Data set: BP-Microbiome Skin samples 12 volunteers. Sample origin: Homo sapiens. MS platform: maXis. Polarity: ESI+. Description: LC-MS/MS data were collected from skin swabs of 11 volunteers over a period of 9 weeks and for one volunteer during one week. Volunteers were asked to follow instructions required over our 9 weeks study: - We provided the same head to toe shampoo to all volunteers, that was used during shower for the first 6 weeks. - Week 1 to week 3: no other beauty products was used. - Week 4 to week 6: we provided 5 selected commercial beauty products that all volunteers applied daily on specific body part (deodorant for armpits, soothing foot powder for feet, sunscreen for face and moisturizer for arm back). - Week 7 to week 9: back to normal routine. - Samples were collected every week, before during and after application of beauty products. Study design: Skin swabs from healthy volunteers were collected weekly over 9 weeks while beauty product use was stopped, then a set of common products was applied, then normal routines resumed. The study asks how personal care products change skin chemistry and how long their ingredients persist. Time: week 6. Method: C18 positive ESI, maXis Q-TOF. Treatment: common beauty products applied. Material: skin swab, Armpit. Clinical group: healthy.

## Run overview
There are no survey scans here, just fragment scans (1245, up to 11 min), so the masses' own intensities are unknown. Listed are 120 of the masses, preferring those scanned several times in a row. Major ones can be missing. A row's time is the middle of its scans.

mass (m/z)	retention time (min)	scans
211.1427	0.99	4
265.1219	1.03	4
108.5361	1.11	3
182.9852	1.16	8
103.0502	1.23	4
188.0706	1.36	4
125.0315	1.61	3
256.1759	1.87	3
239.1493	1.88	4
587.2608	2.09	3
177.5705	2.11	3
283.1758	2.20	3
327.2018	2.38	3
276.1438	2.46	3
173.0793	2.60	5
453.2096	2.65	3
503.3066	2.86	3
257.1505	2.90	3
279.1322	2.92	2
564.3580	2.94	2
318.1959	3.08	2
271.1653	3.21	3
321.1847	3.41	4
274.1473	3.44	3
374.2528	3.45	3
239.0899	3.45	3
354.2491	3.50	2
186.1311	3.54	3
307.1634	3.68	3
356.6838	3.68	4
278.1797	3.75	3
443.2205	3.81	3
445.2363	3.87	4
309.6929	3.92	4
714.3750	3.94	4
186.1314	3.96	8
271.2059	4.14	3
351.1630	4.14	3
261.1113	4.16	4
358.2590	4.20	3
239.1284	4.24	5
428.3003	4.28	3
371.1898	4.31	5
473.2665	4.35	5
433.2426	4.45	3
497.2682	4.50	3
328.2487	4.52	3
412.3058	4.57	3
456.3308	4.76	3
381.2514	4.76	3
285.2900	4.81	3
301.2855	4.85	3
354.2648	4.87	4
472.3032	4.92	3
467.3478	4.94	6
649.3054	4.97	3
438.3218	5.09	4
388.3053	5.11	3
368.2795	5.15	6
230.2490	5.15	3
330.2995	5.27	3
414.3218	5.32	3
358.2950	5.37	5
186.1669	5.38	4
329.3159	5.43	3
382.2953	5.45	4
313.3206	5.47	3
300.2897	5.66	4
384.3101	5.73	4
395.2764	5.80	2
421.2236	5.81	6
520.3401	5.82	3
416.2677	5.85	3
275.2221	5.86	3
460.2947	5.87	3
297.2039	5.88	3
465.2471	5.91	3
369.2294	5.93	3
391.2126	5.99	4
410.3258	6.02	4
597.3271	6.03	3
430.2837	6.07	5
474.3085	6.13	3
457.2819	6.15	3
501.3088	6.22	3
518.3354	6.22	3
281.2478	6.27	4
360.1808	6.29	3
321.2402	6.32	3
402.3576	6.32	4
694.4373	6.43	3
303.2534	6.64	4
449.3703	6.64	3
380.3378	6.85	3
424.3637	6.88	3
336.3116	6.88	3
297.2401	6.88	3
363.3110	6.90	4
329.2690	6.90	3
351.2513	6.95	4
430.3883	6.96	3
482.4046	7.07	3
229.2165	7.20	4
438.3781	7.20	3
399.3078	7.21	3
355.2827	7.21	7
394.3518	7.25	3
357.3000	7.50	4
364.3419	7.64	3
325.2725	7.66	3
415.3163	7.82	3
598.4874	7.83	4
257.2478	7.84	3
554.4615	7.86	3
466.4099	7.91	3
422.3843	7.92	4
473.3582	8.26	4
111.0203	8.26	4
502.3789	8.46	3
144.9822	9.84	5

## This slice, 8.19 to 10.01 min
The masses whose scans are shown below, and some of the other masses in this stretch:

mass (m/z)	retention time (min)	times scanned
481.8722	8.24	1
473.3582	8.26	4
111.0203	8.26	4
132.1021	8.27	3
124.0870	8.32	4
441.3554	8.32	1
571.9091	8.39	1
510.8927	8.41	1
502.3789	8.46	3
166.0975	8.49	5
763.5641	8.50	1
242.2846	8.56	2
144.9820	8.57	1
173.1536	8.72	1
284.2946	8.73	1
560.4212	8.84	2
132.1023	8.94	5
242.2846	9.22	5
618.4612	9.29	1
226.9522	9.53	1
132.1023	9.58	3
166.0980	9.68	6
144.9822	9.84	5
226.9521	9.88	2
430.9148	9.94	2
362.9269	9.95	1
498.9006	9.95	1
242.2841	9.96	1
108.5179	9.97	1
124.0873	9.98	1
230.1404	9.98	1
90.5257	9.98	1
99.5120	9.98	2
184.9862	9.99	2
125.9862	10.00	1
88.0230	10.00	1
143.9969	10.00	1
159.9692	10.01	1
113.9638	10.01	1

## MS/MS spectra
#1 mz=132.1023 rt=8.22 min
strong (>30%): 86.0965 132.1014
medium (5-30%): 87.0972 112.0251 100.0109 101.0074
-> Neutral losses: CH2O2 to 86.0965. Ion C6H14NO2+, likely [M+H]+ of C6H13NO2; structure open. Likely class: Carboxylic acids and derivatives. This scan alone may not settle the call.
Chance of each structure for C6H13NO2 [M+H]+:
  Leucine, CC(C)CC(N)C(=O)O (0.23)
  Isoleucine, CCC(C)C(N)C(=O)O (0.03)
  something else (0.74)

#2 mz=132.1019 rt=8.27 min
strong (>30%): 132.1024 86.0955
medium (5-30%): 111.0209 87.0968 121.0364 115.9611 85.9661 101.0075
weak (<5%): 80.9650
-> Neutral losses: CH2O2 to 86.0955. Ion formula C6H14NO2+; adduct and structure open. This scan alone may not settle the call.

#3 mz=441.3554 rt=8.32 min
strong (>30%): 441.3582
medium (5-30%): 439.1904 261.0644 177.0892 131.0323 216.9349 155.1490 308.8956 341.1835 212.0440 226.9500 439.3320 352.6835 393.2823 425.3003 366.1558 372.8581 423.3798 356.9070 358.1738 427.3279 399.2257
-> Ion formula probably C24H50NaO5+. This ion alone may not settle the call.

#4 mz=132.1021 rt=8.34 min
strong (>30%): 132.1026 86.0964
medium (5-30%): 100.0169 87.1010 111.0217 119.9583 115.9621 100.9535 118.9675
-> Neutral losses: CH2O2 to 86.0964. Ion C6H14NO2+, likely [M+H]+ of C6H13NO2; structure open. Likely class: Carboxylic acids and derivatives. This scan alone may not settle the call.
Chance of each structure for C6H13NO2 [M+H]+:
  Leucine, CC(C)CC(N)C(=O)O (0.45)
  Isoleucine, CCC(C)C(N)C(=O)O (0.09)
  something else (0.46)

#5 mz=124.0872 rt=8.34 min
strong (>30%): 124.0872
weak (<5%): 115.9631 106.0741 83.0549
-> Ion formula C6H10N3+; adduct and structure open. This scan alone may not settle the call.

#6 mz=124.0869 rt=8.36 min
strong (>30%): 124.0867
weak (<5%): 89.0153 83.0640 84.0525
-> Ion formula probably C6H10N3+.

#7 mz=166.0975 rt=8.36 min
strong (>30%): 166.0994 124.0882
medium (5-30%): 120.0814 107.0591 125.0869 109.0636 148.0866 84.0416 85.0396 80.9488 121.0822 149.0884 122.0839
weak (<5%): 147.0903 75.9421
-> Neutral losses: H2O to 148.0866. Tentative formulas, best first: C8H12N3O+ 0.84. The first would be C8H11N3O as [M+H]+. If C8H12N3O+: fragment formulas: 148.0866 C8H10N3+, 107.0591 C6H7N2+, 85.0396 C3H5N2O+.

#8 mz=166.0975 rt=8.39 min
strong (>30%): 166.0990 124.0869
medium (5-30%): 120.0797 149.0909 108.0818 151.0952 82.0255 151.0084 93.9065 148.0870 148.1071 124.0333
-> Neutral losses: H2O to 148.0870, C2H2O to 124.0869. Ion formula probably C8H12N3O+. This scan alone may not settle the call.

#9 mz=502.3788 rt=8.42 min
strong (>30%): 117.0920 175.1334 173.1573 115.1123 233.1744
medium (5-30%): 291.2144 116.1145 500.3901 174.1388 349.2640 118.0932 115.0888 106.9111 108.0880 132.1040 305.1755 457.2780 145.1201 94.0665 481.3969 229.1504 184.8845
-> By mass alone: 117.0920 C6H13O2+, 94.0665 C6H8N+.

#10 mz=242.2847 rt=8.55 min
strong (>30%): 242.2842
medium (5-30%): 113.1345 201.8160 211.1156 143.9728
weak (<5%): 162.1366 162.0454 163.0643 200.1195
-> Ion formula probably C16H36N+.

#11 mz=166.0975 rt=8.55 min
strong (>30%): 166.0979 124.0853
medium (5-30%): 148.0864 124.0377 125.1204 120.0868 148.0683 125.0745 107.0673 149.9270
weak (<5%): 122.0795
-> Neutral losses: H2O to 148.0864. Ion formula C8H12N3O+; adduct and structure open. This scan alone may not settle the call.

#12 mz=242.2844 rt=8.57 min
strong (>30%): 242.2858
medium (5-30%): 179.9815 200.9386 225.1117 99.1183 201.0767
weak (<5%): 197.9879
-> Ion formula probably C16H36N+.

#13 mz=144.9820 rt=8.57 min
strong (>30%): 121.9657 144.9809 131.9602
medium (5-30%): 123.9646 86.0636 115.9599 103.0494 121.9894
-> Likely inorganic or metal-containing ion.

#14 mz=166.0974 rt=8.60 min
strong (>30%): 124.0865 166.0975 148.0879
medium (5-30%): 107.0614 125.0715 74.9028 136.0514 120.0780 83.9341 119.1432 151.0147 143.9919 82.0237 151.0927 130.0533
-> Neutral losses: C2H2O to 124.0865. Assigned product ions: 148.0879 C8H10N3+, 124.0865 C6H10N3+, 107.0614 C6H7N2+. Ion C8H12N3O+, likely [M+H]+ of C8H11N3O; structure open.
Chance of each structure for C8H11N3O [M+H]+:
  CC(=O)Nc1cc(C)cc(N)n1 (in silico) (0.04)
  CC(=O)Nc1nc(N)ccc1C (in silico) (0.03)
  CC(=O)Nc1ccc(C)c(N)n1 (in silico) (0.03)
  something else (0.90)

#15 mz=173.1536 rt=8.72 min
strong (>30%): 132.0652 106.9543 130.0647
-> Ion formula probably C10H21O2+.

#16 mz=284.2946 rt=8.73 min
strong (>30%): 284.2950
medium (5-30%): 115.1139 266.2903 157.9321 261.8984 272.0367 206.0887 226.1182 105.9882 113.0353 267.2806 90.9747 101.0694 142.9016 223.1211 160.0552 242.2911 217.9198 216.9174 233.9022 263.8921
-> Ion formula probably C18H38NO+. Much of the strong signal is not assigned to this ion.

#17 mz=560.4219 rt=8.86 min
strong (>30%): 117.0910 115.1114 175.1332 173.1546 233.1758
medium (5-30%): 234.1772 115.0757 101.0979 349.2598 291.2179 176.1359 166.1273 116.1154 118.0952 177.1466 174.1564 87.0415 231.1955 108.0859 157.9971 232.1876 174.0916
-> By mass alone: 173.1546 C10H21O2+.

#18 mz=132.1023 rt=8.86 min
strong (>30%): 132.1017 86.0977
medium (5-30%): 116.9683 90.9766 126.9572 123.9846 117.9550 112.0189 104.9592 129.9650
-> Neutral losses: CH2O2 to 86.0977. Ion C6H14NO2+, likely [M+H]+ of C6H13NO2; structure open.

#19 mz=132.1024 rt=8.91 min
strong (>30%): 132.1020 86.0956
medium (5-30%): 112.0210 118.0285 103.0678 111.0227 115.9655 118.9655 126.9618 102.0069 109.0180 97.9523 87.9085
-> Ion C6H14NO2+, likely [M+H]+ of C6H13NO2; structure open.

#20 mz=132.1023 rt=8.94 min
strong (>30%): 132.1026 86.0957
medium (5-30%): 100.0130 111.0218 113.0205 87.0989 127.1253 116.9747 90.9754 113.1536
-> Neutral losses: CH2O2 to 86.0957. Ion C6H14NO2+, likely [M+H]+ of C6H13NO2; structure open. Likely class: Carboxylic acids and derivatives. This scan alone may not settle the call.
Chance of each structure for C6H13NO2 [M+H]+:
  Leucine, CC(C)CC(N)C(=O)O (0.45)
  Isoleucine, CCC(C)C(N)C(=O)O (0.09)
  something else (0.46)

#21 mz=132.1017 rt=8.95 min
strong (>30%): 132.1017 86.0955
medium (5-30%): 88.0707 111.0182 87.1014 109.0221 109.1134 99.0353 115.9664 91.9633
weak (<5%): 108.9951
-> Neutral losses: CH2O2 to 86.0955. [M+H]+ of C6H13NO2; a weak lead is Leucine, CC(C)CC(N)C(=O)O or something close to it. This scan alone may not settle the call.

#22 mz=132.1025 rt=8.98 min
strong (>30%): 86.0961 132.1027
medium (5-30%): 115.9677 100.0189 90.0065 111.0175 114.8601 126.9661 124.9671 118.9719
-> Neutral losses: CH2O2 to 86.0961. [M+H]+ of C6H13NO2; a weak lead is Leucine, CC(C)CC(N)C(=O)O or something close to it. Likely class: Carboxylic acids and derivatives. This scan alone may not settle the call.

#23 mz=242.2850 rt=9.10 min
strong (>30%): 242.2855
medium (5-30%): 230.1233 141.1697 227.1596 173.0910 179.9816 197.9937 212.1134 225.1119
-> Ion formula probably C16H36N+.

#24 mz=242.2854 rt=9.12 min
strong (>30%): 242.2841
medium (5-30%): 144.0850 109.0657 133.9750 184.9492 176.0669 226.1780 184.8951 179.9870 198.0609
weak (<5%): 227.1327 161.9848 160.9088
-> Ion formula probably C16H36N+. This scan alone may not settle the call.

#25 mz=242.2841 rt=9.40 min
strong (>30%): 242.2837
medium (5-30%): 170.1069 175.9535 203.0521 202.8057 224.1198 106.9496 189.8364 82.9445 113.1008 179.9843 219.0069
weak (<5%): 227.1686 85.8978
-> Ion formula probably C16H36N+.

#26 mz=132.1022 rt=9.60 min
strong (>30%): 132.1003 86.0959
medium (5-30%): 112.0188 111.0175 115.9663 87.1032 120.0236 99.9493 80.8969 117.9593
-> Neutral losses: CH2O2 to 86.0959. Ion C6H14NO2+, likely [M+H]+ of C6H13NO2; structure open.

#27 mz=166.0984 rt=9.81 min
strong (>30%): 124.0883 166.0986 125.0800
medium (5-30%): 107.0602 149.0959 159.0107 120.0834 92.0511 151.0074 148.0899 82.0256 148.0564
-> Neutral losses: C2H2O to 124.0883. Ion formula probably C8H12N3O+. This scan alone may not settle the call.

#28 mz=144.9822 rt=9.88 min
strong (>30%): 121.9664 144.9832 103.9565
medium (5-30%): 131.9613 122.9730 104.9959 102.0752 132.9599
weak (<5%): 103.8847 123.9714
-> Likely inorganic or metal-containing ion.

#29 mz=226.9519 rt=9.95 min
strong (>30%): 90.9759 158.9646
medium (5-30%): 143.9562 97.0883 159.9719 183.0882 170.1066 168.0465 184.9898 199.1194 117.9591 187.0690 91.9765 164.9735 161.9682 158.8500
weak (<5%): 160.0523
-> Likely salt cluster ion.

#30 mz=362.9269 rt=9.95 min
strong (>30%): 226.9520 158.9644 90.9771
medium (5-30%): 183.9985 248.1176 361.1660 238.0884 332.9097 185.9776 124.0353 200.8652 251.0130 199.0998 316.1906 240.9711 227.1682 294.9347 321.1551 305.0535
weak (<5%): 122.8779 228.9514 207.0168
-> Likely salt cluster ion.

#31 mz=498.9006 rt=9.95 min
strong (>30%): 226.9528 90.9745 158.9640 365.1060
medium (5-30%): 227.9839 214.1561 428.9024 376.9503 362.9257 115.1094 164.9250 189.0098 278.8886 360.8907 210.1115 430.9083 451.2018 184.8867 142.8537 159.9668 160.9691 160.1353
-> Likely salt cluster ion. This scan alone may not settle the call.

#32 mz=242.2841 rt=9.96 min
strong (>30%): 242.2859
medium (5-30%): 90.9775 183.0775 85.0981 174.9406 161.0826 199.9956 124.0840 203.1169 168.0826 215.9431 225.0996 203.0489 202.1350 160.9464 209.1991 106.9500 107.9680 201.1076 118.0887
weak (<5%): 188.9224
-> Ion formula probably C16H36N+.

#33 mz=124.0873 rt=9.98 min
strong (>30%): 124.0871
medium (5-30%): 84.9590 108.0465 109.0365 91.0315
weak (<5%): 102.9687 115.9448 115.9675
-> Ion formula probably C6H10N3+. This scan alone may not settle the call.

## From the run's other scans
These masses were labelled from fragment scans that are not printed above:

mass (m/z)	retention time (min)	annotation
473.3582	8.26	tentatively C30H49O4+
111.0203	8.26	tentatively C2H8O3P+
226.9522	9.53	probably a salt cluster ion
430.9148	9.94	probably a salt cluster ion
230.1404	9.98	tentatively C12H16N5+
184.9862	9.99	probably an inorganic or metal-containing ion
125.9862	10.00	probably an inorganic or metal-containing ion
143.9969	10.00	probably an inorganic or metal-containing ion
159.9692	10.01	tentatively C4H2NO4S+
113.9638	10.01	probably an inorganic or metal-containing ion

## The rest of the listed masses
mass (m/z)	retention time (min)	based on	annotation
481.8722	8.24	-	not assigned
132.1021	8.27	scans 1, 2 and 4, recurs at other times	probably C6H13NO2 [M+H]+ (perhaps background, or a peak's tail)
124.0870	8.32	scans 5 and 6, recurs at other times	probably C6H10N3+ (perhaps background, or a peak's tail)
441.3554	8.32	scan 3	tentatively C24H50NaO5+
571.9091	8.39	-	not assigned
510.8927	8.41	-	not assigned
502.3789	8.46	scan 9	not assigned
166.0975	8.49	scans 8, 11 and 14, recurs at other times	probably C8H11N3O [M+H]+ (perhaps background, or a peak's tail)
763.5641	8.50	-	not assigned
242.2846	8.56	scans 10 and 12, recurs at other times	tentatively C16H36N+ (perhaps background, or a peak's tail)
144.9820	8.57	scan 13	probably an inorganic or metal-containing ion
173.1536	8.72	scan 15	tentatively C10H21O2+
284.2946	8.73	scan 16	tentatively C18H38NO+ (the spectrum may be mixed)
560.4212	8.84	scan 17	not assigned
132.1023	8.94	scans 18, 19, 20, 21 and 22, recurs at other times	tentatively Leucine or an isomer, C6H13NO2 [M+H]+ (perhaps background, or a peak's tail)
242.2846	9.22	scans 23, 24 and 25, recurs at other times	tentatively C16H36N+ (perhaps background, or a peak's tail)
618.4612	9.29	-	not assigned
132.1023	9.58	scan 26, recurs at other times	probably C6H13NO2 [M+H]+ (perhaps background, or a peak's tail)
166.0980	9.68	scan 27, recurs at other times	tentatively C8H12N3O+ (perhaps background, or a peak's tail)
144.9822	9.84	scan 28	probably an inorganic or metal-containing ion
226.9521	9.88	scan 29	probably a salt cluster ion
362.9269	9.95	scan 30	probably a salt cluster ion
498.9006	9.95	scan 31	probably a salt cluster ion
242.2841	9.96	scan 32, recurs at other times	tentatively C16H36N+ (perhaps background, or a peak's tail)
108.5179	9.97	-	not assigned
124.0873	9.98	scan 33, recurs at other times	tentatively C6H10N3+ (perhaps background, or a peak's tail)
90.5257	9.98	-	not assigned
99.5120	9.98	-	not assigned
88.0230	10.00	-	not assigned